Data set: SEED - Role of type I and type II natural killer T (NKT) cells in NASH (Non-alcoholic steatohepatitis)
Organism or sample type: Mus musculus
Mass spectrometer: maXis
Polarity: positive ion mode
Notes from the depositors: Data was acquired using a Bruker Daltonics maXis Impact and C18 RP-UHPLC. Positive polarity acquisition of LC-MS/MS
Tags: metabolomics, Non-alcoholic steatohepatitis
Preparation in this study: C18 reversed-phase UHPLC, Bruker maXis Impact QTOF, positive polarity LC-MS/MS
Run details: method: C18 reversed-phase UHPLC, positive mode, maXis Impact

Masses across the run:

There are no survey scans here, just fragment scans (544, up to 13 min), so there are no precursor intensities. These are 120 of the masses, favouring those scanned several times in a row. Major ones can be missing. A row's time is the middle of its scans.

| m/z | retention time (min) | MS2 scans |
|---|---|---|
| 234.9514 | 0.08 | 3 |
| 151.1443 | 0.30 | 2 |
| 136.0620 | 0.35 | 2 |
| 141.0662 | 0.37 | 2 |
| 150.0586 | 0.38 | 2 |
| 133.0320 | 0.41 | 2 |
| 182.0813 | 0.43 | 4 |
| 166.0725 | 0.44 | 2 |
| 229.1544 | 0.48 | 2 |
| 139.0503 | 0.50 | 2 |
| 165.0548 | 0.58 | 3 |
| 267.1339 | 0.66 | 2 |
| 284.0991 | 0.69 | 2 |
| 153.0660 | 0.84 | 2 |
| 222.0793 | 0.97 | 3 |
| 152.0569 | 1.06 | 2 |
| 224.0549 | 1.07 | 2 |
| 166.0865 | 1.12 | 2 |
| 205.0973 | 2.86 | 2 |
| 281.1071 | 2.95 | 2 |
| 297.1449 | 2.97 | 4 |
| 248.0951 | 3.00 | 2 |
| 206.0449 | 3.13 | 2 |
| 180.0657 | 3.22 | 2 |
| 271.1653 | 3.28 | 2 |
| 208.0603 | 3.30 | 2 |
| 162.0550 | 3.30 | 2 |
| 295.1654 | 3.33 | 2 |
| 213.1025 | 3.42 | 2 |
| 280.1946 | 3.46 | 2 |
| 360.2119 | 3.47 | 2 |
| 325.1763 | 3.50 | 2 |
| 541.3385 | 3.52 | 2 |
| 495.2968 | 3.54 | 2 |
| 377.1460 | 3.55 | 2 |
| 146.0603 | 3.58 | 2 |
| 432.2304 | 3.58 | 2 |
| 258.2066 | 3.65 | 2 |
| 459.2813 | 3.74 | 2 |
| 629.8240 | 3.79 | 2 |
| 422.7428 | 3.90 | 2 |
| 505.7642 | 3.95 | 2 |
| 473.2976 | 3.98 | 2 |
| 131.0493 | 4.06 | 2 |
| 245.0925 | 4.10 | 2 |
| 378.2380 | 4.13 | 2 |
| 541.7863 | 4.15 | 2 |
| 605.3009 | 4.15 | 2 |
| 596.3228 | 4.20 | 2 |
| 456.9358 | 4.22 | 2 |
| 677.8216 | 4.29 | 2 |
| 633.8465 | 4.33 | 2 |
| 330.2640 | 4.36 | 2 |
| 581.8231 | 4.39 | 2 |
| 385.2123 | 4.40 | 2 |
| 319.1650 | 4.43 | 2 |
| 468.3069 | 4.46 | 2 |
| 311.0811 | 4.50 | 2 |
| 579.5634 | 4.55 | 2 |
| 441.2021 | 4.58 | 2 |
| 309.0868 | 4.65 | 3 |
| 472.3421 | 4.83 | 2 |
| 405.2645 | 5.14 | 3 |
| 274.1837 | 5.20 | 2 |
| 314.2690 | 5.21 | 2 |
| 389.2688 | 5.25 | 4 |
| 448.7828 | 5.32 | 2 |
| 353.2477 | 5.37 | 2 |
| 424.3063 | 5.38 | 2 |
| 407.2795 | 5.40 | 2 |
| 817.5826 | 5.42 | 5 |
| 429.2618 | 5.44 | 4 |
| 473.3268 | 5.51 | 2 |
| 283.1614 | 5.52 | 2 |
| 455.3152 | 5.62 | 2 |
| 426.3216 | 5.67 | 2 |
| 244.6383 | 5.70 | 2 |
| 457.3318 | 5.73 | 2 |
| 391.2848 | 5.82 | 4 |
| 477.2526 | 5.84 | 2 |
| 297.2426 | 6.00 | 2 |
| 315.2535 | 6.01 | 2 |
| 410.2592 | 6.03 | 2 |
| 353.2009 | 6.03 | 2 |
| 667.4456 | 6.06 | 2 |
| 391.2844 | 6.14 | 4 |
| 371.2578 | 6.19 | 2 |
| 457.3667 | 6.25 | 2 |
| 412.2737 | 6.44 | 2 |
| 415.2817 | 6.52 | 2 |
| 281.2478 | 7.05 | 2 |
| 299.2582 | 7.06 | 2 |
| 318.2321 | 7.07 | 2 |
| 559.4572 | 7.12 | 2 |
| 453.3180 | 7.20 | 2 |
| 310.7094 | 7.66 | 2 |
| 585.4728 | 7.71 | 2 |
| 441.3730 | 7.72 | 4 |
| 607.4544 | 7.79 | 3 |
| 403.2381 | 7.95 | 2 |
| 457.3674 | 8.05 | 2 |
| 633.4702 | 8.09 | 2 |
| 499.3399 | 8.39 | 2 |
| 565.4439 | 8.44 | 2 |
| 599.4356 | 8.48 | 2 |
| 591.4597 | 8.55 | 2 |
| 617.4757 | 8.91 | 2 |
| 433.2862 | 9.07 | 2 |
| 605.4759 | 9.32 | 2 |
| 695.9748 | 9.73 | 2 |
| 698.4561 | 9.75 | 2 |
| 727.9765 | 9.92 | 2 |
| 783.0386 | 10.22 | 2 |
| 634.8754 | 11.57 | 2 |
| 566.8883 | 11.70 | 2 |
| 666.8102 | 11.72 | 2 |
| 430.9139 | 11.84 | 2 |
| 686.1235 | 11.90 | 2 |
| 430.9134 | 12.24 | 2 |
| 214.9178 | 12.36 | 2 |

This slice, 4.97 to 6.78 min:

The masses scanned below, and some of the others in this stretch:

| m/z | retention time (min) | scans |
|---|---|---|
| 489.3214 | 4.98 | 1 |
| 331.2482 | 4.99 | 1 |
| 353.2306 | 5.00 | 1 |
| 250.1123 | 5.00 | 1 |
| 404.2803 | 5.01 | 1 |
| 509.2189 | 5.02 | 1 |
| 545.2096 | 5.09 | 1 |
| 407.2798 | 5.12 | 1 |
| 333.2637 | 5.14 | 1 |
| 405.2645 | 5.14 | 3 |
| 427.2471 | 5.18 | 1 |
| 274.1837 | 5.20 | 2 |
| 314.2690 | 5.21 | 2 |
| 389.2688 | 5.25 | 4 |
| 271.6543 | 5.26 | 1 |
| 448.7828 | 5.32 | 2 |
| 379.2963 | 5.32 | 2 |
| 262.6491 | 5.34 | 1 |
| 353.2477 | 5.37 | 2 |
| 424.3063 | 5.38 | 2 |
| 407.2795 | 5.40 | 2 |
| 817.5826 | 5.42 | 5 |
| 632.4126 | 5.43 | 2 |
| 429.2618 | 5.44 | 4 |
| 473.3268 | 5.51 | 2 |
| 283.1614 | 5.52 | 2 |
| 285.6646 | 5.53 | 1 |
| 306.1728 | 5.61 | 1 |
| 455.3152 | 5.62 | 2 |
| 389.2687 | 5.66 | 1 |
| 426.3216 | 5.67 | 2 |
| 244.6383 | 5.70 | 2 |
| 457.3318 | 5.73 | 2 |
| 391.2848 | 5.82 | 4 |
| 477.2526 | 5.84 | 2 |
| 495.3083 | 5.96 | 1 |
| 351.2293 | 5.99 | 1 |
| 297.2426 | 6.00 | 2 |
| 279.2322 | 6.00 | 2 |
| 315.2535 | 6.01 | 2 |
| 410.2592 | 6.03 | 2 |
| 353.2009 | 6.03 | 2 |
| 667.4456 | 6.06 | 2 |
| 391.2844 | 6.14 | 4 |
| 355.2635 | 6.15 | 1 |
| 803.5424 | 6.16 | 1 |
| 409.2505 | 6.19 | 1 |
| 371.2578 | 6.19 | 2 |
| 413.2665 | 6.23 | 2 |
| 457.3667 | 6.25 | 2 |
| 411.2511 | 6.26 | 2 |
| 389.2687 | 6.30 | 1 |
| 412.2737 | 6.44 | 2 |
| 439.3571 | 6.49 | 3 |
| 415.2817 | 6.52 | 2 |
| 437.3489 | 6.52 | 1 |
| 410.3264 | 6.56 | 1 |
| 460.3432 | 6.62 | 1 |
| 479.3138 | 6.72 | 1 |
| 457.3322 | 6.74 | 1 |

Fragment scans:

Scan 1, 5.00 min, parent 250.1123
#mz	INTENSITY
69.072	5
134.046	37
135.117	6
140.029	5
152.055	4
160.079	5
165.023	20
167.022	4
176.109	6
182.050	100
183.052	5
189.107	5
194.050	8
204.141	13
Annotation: Ion C11H16N5S+, likely [M+H]+ of C11H15N5S; structure open. Likely class: Imidazopyrimidines.
Fragment ions: 134.046: C5H4N5+ | 140.029: C5H6N3S+ | 165.023: C6H5N4S+ loss of C5H11N | 182.050: C6H8N5S+ loss of C5H8 | 194.050: C7H8N5S+ loss of C4H8
Possible structures for C11H15N5S [M+H]+ (probability): N-(3-methylbut-2-enyl)-2-methylsulfanyl-7H-purin-6-amine, CSc1nc(NCC=C(C)C)c2[nH]cnc2n1, p=0.34 | not listed, p=0.66

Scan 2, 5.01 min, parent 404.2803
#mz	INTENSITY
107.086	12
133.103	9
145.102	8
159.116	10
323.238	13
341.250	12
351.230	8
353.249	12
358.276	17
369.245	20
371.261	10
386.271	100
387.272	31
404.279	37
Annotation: Ion formula C24H38NO4+; adduct and structure open.
Fragment ions: 107.086: C8H11+ | 145.102: C11H13+ | 159.116: C12H15+ | 323.238: C23H31O+ | 358.276: C23H36NO2+ loss of CH2O2 | 386.271: C24H36NO3+ loss of H2O | 404.279: C24H38NO4+ precursor

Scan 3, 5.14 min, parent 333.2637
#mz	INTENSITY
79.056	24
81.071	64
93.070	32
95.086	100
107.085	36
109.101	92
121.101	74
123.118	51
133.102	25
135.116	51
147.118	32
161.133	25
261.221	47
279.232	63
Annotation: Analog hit: 8-hydroxy-8-(3-octyloxiran-2-yl)octanoic acid | CCCCCCCCC1OC1C(O)CCCCCCC(=O)O | [M+H]+ | delta +18.0106 | +H2O. That gives C18H37O5+. Treat the relationship as a lead only.
Fragment ions: 81.071: C6H9+ | 93.070: C7H9+ | 95.086: C7H11+ | 107.085: C8H11+ | 109.101: C8H13+ | 121.101: C9H13+ | 123.118: C9H15+ | 135.116: C10H15+ | 161.133: C12H17+ | 261.221: C18H29O+ | 279.232: C18H31O2+ loss of 3 H2O

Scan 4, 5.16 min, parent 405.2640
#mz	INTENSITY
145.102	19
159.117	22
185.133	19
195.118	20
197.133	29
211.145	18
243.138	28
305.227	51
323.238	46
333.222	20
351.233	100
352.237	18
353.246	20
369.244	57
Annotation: Tentative: 3a-7,12-diketo-cholanic-acid (C24H36O5, [M+H]+), CC(CCC(=O)O)C1CCC2C3C(=O)CC4CC(O)CCC4(C)C3CC(=O)C12C, or a close isomer. Class: Lipids and lipid-like molecules > Steroids and steroid derivatives.
Fragment ions: 145.102: C11H13+ | 159.117: C12H15+ | 185.133: C14H17+ | 195.118: C15H15+ | 197.133: C15H17+ | 243.138: C16H19O2+ | 305.227: C23H29+ | 323.238: C23H31O+ | 333.222: C24H29O+ | 351.233: C24H31O2+ loss of 3 H2O | 369.244: C24H33O3+ loss of 2 H2O

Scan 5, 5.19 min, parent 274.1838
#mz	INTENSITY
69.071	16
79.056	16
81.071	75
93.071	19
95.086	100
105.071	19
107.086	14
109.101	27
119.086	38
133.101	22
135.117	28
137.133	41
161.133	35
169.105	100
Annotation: Best ion formula, uncertain: C14H28NO2S+.
Fragment ions: 69.071: C5H9+ | 81.071: C6H9+ | 93.071: C7H9+ | 95.086: C7H11+ | 105.071: C8H9+ | 107.086: C8H11+ | 109.101: C8H13+ | 119.086: C9H11+ | 133.101: C10H13+ | 135.117: C10H15+ | 137.133: C10H17+ | 161.133: C12H17+ | 169.105: C10H17S+

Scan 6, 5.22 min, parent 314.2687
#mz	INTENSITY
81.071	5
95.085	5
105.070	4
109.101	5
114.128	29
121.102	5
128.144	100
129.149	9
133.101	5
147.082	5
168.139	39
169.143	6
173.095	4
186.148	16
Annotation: Ion formula C18H36NO3+; adduct and structure open.
Fragment ions: 81.071: C6H9+ | 95.085: C7H11+ | 109.101: C8H13+ | 114.128: C7H16N+ | 121.102: C9H13+ | 128.144: C8H18N+ | 133.101: C10H13+ | 168.139: C10H18NO+ | 186.148: C10H20NO2+

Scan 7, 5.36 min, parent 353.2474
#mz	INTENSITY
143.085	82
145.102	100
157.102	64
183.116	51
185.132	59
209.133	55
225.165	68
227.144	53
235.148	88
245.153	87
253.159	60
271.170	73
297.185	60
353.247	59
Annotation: Ion formula C24H33O2+; adduct and structure open. Likely class: Steroids and steroid derivatives. Possibly formed in the source.
Fragment ions: 143.085: C11H11+ | 145.102: C11H13+ | 157.102: C12H13+ | 183.116: C14H15+ | 185.132: C14H17+ | 209.133: C16H17+ | 225.165: C17H21+ | 227.144: C16H19O+ | 235.148: C18H19+ | 245.153: C16H21O2+ | 253.159: C18H21O+ | 271.170: C18H23O2+ loss of C6H10 | 297.185: C20H25O2+ loss of C4H8 | 353.247: C24H33O2+ precursor

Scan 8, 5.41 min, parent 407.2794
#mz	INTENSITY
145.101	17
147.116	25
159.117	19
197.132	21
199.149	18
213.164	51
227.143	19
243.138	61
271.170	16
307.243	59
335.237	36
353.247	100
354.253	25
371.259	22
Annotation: Putatively 3-alpha-7-beta-12-keto (C24H38O5, [M+H]+): CC12CCC(O)CC1CC(O)C1C2CC(=O)C2(C)C(C(C)CCC(=O)O)CCC12. Class: Lipids and lipid-like molecules / Steroids and steroid derivatives.
Fragment ions: 145.101: C11H13+ | 147.116: C11H15+ | 159.117: C12H15+ | 199.149: C15H19+ | 213.164: C16H21+ | 307.243: C23H31+ | 335.237: C24H31O+ | 353.247: C24H33O2+ loss of 3 H2O | 371.259: C24H35O3+ loss of 2 H2O

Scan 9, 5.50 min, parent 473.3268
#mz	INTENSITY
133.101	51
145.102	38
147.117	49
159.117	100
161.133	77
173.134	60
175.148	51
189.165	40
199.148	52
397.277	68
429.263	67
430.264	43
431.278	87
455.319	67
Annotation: Ion formula C29H45O5+; adduct and structure open.
Fragment ions: 133.101: C10H13+ | 147.117: C11H15+ | 159.117: C12H15+ | 161.133: C12H17+ | 173.134: C13H17+ | 175.148: C13H19+ | 189.165: C14H21+ | 199.148: C15H19+ | 429.263: C26H37O5+ loss of C3H8 | 431.278: C26H39O5+ loss of C3H6

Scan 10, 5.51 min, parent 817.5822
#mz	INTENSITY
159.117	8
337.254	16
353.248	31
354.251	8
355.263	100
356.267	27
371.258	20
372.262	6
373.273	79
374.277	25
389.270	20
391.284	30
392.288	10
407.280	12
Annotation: Ion formula C48H81O10+; adduct and structure open. Likely class: Steroids and steroid derivatives.
Fragment ions: 159.117: C12H15+ | 337.254: C24H33O+ | 353.248: C24H33O2+ | 355.263: C24H35O2+ | 371.258: C24H35O3+ | 373.273: C24H37O3+ | 389.270: C24H37O4+ | 391.284: C24H39O4+ | 407.280: C24H39O5+

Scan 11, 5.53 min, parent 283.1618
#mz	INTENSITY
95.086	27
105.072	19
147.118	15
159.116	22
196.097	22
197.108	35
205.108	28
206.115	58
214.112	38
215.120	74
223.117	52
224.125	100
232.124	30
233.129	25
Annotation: Low-mass fragments fit 95.086 C7H11+. No confident formula. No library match.

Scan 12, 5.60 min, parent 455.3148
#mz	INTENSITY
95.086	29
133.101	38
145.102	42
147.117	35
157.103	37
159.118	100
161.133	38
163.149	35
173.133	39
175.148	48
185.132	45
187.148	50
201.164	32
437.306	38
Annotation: Ion formula C29H43O4+; adduct and structure open.
Fragment ions: 95.086: C7H11+ | 133.101: C10H13+ | 145.102: C11H13+ | 147.117: C11H15+ | 159.118: C12H15+ | 161.133: C12H17+ | 173.133: C13H17+ | 175.148: C13H19+ | 185.132: C14H17+ | 187.148: C14H19+ | 201.164: C15H21+ | 437.306: C29H41O3+ loss of H2O

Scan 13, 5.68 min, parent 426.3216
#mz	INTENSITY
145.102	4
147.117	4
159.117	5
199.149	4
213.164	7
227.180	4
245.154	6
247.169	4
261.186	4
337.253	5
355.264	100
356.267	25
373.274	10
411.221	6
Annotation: Formula C24H40O5, ion [M+NH4]+. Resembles cholic acid (CC(CCC(=O)O)C1CCC2C3C(O)CC4CC(O)CCC4(C)C3CC(O)C12C) but not peak for peak; possibly an isomer. (Lipids and lipid-like molecules / Steroids and steroid derivatives).
Fragment ions: 145.102: C11H13+ | 147.117: C11H15+ | 159.117: C12H15+ | 199.149: C15H19+ | 213.164: C16H21+ | 227.180: C17H23+ | 337.253: C24H33O+ | 355.264: C24H35O2+ | 373.274: C24H37O3+ loss of 2 H2O + NH3

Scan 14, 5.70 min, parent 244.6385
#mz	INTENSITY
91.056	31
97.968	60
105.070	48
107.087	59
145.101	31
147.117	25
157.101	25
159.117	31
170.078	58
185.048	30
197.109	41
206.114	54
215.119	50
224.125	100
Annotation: No confident formula. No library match.

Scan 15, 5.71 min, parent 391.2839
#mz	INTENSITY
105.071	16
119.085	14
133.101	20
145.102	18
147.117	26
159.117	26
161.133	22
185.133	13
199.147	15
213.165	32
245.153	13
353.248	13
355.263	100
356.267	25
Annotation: Ion C24H39O4+, likely [M+H]+ of C24H38O4; structure open. Likely class: Steroids and steroid derivatives.
Fragment ions: 105.071: C8H9+ | 119.085: C9H11+ | 133.101: C10H13+ | 145.102: C11H13+ | 147.117: C11H15+ | 159.117: C12H15+ | 161.133: C12H17+ | 185.133: C14H17+ | 213.165: C16H21+ | 245.153: C16H21O2+ | 355.263: C24H35O2+ loss of 2 H2O
Possible structures (probability): CC(CCC(=O)O)C1CCC2C3CC(=O)C4CC(O)CCC4(C)C3CCC12C as [M+H]+, p=0.16 | 3beta,7beta-Dihydroxychol-5-en-24-oic Acid, CC(CCC(=O)O)C1CCC2C3C(O)C=C4CC(O)CCC4(C)C3CCC12C as [M+H]+, p=0.06 | Muricholic acid, CC(CCC(=O)O)C1CCC2C3C(O)C(O)C4CC(O)CCC4(C)C3CCC12C as [M+H-H2O]+, p=0.04 | 12alpha-hydroxy-3-oxo-5beta-cholan-24-oate, CC(CCC(=O)O)C1CCC2C3CCC4CC(=O)CCC4(C)C3CC(O)C12C as [M+H]+, p=0.04 | not listed, p=0.70

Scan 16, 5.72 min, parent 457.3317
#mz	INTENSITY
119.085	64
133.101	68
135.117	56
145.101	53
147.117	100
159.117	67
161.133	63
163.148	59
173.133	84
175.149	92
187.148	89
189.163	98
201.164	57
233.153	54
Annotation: Ion C29H45O4+, likely [M+H]+ of C29H44O4; structure open.
Fragment ions: 119.085: C9H11+ | 133.101: C10H13+ | 135.117: C10H15+ | 145.101: C11H13+ | 147.117: C11H15+ | 159.117: C12H15+ | 161.133: C12H17+ | 163.148: C12H19+ | 173.133: C13H17+ | 175.149: C13H19+ | 187.148: C14H19+ | 189.163: C14H21+ | 201.164: C15H21+ | 233.153: C15H21O2+

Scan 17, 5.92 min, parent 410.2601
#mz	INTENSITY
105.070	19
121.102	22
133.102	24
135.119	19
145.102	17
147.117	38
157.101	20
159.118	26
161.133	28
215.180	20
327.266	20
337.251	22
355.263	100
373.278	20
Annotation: Low-mass fragments fit 161.133 C12H17+, 159.118 C12H15+, 157.101 C12H13+, 147.117 C11H15+, 133.102 C10H13+, 121.102 C9H13+, 105.070 C8H9+. No confident formula. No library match.

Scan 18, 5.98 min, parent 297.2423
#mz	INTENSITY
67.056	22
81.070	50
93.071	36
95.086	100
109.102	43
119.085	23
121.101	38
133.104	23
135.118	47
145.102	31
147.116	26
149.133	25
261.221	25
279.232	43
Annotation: Ion formula C18H33O3+; adduct and structure open.
Fragment ions: 81.070: C6H9+ | 93.071: C7H9+ | 95.086: C7H11+ | 109.102: C8H13+ | 119.085: C9H11+ | 121.101: C9H13+ | 135.118: C10H15+ | 145.102: C11H13+ | 147.116: C11H15+ | 149.133: C11H17+ | 261.221: C18H29O+ loss of 2 H2O | 279.232: C18H31O2+ loss of H2O

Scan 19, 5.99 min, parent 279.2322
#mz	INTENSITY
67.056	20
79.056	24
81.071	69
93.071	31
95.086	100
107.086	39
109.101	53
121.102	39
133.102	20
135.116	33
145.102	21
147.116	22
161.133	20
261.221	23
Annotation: Ion formula C18H31O2+; adduct and structure open. Likely class: Fatty Acyls.
Fragment ions: 81.071: C6H9+ | 93.071: C7H9+ | 95.086: C7H11+ | 107.086: C8H11+ | 109.101: C8H13+ | 121.102: C9H13+ | 133.102: C10H13+ | 135.116: C10H15+ | 145.102: C11H13+ | 147.116: C11H15+ | 161.133: C12H17+ | 261.221: C18H29O+ loss of H2O

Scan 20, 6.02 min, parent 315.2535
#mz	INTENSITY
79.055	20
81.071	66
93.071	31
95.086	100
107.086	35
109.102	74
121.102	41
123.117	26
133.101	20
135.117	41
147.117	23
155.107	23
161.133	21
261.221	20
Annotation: Ion C18H35O4+, likely [M+H]+ of C18H34O4; structure open.
Fragment ions: 81.071: C6H9+ | 93.071: C7H9+ | 95.086: C7H11+ | 107.086: C8H11+ | 109.102: C8H13+ | 121.102: C9H13+ | 123.117: C9H15+ | 133.101: C10H13+ | 135.117: C10H15+ | 147.117: C11H15+ | 155.107: C9H15O2+ | 161.133: C12H17+ | 261.221: C18H29O+ loss of 3 H2O
Possible structures for C18H34O4 [M+H]+ (probability): 18-hydroxy-(9,10)-epoxy-octadecanoate, O=C(O)CCCCCCCC1OC1CCCCCCCCO, p=0.11 | not listed, p=0.89

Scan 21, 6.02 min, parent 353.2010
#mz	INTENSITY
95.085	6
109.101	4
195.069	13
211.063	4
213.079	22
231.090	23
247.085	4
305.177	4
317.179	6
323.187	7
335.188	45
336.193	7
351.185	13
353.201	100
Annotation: Low-mass fragments fit 109.101 C8H13+, 95.085 C7H11+. No confident formula. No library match.

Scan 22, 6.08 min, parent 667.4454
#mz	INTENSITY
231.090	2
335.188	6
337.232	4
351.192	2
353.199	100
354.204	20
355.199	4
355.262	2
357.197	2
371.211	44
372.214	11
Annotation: Ranked ion formulas (unconfirmed): C36H64N2O7P+, score 0.15. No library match.

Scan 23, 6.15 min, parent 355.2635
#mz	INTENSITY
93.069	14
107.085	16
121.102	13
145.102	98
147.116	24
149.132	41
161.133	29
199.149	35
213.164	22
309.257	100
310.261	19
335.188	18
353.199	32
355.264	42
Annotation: Ion formula C24H35O2+; adduct and structure open. Likely class: Steroids and steroid derivatives. Possibly formed in the source.
Fragment ions: 107.085: C8H11+ | 121.102: C9H13+ | 145.102: C11H13+ | 147.116: C11H15+ | 149.132: C11H17+ | 161.133: C12H17+ | 199.149: C15H19+ | 213.164: C16H21+ | 309.257: C23H33+ loss of CH2O2 | 355.264: C24H35O2+ precursor

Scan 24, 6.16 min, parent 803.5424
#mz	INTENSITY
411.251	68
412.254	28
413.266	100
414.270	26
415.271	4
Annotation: Ion formula C48H76NaO8+; adduct and structure open. Likely class: Steroids and steroid derivatives.
Fragment ions: 411.251: C24H36NaO4+ | 413.266: C24H38NaO4+

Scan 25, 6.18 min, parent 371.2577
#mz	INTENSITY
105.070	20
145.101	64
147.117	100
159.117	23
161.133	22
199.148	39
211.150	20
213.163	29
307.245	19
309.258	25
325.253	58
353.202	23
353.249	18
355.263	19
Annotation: Ion formula C24H35O3+; adduct and structure open. Likely class: Steroids and steroid derivatives.
Fragment ions: 105.070: C8H9+ | 145.101: C11H13+ | 147.117: C11H15+ | 159.117: C12H15+ | 161.133: C12H17+ | 199.148: C15H19+ | 309.258: C23H33+ loss of CH2O3 | 325.253: C23H33O+ loss of CH2O2 | 353.249: C24H33O2+ loss of H2O

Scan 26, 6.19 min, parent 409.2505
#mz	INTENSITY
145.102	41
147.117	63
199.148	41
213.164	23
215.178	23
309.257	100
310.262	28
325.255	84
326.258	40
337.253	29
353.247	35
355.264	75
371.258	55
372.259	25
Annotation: Low-mass fragments fit 147.117 C11H15+, 145.102 C11H13+. No confident formula. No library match.

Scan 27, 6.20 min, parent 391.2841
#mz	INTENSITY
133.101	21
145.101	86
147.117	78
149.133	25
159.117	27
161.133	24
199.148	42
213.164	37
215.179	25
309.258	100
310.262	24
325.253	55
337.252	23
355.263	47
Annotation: Level 3: C24H38O4 | [M+H]+ | 12-Ketolithocholic acid or isomer | C(CC(=O)O)C(C)C1CCC2C3CCC4CC(O)CCC4(C)C3CC(=O)C12C. (Lipids and lipid-like molecules / Steroids and steroid derivatives).
Fragment ions: 133.101: C10H13+ | 145.101: C11H13+ | 147.117: C11H15+ | 149.133: C11H17+ | 159.117: C12H15+ | 161.133: C12H17+ | 199.148: C15H19+ | 213.164: C16H21+ | 215.179: C16H23+ | 309.258: C23H33+ | 337.252: C24H33O+ loss of 3 H2O | 355.263: C24H35O2+ loss of 2 H2O

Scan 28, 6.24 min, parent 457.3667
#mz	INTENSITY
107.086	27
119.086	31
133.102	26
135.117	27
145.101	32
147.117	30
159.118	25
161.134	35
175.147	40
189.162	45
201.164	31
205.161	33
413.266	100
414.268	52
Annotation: Ion C30H49O3+, likely [M+H]+ of C30H48O3; structure open.
Fragment ions: 107.086: C8H11+ | 119.086: C9H11+ | 133.102: C10H13+ | 135.117: C10H15+ | 145.101: C11H13+ | 147.117: C11H15+ | 159.118: C12H15+ | 161.134: C12H17+ | 201.164: C15H21+

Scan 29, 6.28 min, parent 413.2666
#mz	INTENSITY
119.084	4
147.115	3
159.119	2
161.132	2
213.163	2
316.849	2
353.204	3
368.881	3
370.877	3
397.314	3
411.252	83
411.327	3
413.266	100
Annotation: Best ion formula, uncertain: C24H38NaO4+. This scan alone may not settle the call.

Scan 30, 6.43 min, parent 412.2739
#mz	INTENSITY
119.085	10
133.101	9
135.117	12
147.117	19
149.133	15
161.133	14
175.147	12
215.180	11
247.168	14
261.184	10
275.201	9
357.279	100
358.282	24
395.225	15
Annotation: Low-mass fragments fit 161.133 C12H17+, 149.133 C11H17+, 147.117 C11H15+, 135.117 C10H15+, 133.101 C10H13+, 119.085 C9H11+. No confident formula. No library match.

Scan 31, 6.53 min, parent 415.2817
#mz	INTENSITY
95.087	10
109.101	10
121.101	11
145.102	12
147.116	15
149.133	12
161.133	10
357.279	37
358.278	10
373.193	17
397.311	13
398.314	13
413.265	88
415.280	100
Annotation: Ion formula C24H40NaO4+; adduct and structure open.

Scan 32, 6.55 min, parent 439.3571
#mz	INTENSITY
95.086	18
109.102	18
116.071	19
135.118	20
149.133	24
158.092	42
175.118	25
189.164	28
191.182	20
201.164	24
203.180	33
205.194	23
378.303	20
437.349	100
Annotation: Ion formula C30H47O2+; adduct and structure open.

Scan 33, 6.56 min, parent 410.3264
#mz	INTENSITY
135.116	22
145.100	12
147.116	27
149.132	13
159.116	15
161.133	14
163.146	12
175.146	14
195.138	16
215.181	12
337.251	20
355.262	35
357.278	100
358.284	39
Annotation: Tentatively ChenoDeoxyCholic acid, CC(CCC(=O)O)C1CCC2C3C(O)CC4CC(O)CCC4(C)C3CCC12C or a related isomer (C24H40O4, [M+NH4]+). Likely class: Steroids and steroid derivatives. This ion alone may not settle the call.
Fragment ions: 135.116: C10H15+ | 145.100: C11H13+ | 147.116: C11H15+ | 161.133: C12H17+ | 195.138: C12H19O2+ | 357.278: C24H37O2+ loss of 2 H2O + NH3

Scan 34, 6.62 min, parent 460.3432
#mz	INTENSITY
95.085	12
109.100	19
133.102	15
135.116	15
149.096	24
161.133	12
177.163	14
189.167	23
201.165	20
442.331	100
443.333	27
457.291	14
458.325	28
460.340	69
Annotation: Ion formula C28H46NO4+; adduct and structure open.
Fragment ions: 95.085: C7H11+ | 109.100: C8H13+ | 133.102: C10H13+ | 135.116: C10H15+ | 149.096: C10H13O+ | 161.133: C12H17+ | 177.163: C13H21+ | 201.165: C15H21+ | 442.331: C28H44NO3+ loss of H2O | 460.340: C28H46NO4+ precursor

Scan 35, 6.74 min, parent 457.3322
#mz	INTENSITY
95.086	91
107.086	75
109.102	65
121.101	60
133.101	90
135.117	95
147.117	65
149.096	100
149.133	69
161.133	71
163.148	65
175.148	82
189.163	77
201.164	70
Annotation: Ion formula C29H45O4+; adduct and structure open.
Fragment ions: 95.086: C7H11+ | 107.086: C8H11+ | 109.102: C8H13+ | 121.101: C9H13+ | 133.101: C10H13+ | 135.117: C10H15+ | 147.117: C11H15+ | 149.096: C10H13O+ | 149.133: C11H17+ | 161.133: C12H17+ | 163.148: C12H19+ | 175.148: C13H19+ | 189.163: C14H21+ | 201.164: C15H21+

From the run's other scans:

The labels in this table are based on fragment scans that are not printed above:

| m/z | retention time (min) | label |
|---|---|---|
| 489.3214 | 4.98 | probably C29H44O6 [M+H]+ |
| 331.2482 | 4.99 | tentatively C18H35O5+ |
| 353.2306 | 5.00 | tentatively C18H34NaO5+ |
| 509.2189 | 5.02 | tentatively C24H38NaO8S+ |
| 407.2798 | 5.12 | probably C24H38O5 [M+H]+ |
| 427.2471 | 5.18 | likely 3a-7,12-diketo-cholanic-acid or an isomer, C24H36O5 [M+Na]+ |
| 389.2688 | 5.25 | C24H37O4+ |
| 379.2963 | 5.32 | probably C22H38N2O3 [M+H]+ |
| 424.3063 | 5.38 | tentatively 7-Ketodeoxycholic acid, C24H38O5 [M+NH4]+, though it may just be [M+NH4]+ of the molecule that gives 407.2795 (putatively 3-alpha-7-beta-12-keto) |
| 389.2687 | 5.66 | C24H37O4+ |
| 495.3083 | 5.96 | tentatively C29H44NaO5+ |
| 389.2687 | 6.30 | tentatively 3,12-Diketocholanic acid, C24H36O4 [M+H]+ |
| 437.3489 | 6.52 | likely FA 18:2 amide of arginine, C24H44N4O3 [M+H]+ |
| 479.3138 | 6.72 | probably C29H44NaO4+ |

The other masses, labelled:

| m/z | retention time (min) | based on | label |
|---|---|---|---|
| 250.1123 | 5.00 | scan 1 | probably C11H15N5S [M+H]+ |
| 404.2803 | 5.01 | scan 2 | C24H38NO4+ |
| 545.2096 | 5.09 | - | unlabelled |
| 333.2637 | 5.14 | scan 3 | C18H37O5+ |
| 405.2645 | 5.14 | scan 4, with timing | probably [M+H]+ of the molecule that gives 427.2471 (likely 3a-7,12-diketo-cholanic-acid or an isomer) |
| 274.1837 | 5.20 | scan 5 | tentatively C14H28NO2S+ |
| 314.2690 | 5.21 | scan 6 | C18H36NO3+ |
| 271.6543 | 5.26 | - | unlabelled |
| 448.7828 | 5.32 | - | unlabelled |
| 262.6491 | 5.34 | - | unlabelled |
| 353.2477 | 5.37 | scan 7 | C24H33O2+ |
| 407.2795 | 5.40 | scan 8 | putatively 3-alpha-7-beta-12-keto, C24H38O5 [M+H]+ |
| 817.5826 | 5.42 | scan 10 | C48H81O10+ |
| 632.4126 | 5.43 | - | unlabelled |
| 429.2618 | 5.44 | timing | probably [M+Na]+ of the molecule that gives 407.2795 (putatively 3-alpha-7-beta-12-keto) |
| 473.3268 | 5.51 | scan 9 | C29H45O5+ |
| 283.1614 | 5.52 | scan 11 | unlabelled |
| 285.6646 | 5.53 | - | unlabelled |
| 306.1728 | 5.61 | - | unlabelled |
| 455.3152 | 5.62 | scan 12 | C29H43O4+ |
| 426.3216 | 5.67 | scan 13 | tentatively cholic acid or an isomer, C24H40O5 [M+NH4]+ |
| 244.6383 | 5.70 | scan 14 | unlabelled |
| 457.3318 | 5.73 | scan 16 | probably C29H44O4 [M+H]+ |
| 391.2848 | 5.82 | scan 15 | probably C24H38O4 [M+H]+ |
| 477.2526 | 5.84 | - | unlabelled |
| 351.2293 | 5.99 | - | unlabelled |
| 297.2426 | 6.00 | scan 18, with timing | probably [M+H-H2O]+ of the molecule that gives 315.2535 (C18H34O4) |
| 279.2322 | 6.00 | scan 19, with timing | probably [M+H-2H2O]+ of the molecule that gives 315.2535 (C18H34O4) |
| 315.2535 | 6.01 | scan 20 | probably C18H34O4 [M+H]+ |
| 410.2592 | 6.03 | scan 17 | unlabelled |
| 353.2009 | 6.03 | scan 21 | unlabelled |
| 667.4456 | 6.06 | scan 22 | unlabelled |
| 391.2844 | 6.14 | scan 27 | tentatively 12-Ketolithocholic acid or an isomer, C24H38O4 [M+H]+ |
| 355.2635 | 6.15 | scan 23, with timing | probably [M+H-2H2O]+ of the molecule that gives 391.2844 (tentatively 12-Ketolithocholic acid or an isomer) |
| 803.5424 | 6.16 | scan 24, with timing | probably [2M+Na]+ of the molecule that gives 391.2844 (tentatively 12-Ketolithocholic acid or an isomer) |
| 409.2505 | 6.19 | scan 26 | unlabelled |
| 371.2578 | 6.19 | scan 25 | C24H35O3+ |
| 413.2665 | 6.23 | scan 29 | tentatively C24H38NaO4+ |
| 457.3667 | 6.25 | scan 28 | probably C30H48O3 [M+H]+ |
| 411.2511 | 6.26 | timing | probably [M+Na]+ of the molecule that gives 389.2687 (tentatively 3,12-Diketocholanic acid) |
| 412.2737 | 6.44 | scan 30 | unlabelled |
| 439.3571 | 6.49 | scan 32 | probably C30H47O2+ |
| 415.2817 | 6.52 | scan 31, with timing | probably [M+Na]+ of the molecule that gives 410.3264 (tentatively ChenoDeoxyCholic acid or an isomer) |
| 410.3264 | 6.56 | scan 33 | tentatively ChenoDeoxyCholic acid or an isomer, C24H40O4 [M+NH4]+ |
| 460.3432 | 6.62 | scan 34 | C28H46NO4+ |
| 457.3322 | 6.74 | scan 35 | C29H45O4+ |

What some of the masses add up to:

- At 5.18 min, 2 masses probably come from one molecule, likely 3a-7,12-diketo-cholanic-acid or an isomer (C24H36O5): 427.2471 [M+Na]+ and 405.2645 [M+H]+.
- At 5.40 min, 2 masses probably come from one molecule, putatively 3-alpha-7-beta-12-keto (C24H38O5): 407.2795 [M+H]+ and 429.2618 [M+Na]+.
- At 6.01 min, 3 masses probably come from one molecule, C18H34O4: 315.2535 [M+H]+, 297.2426 [M+H-H2O]+ and 279.2322 [M+H-2H2O]+.
- At 6.14 min, 3 masses probably come from one molecule, tentatively 12-Ketolithocholic acid or an isomer (C24H38O4): 391.2844 [M+H]+, 355.2635 [M+H-2H2O]+ and 803.5424 [2M+Na]+.
- At 6.30 min, 2 masses probably come from one molecule, tentatively 3,12-Diketocholanic acid (C24H36O4): 389.2687 [M+H]+ and 411.2511 [M+Na]+.
- At 6.56 min, 2 masses probably come from one molecule, tentatively ChenoDeoxyCholic acid or an isomer (C24H40O4): 410.3264 [M+NH4]+ and 415.2817 [M+Na]+.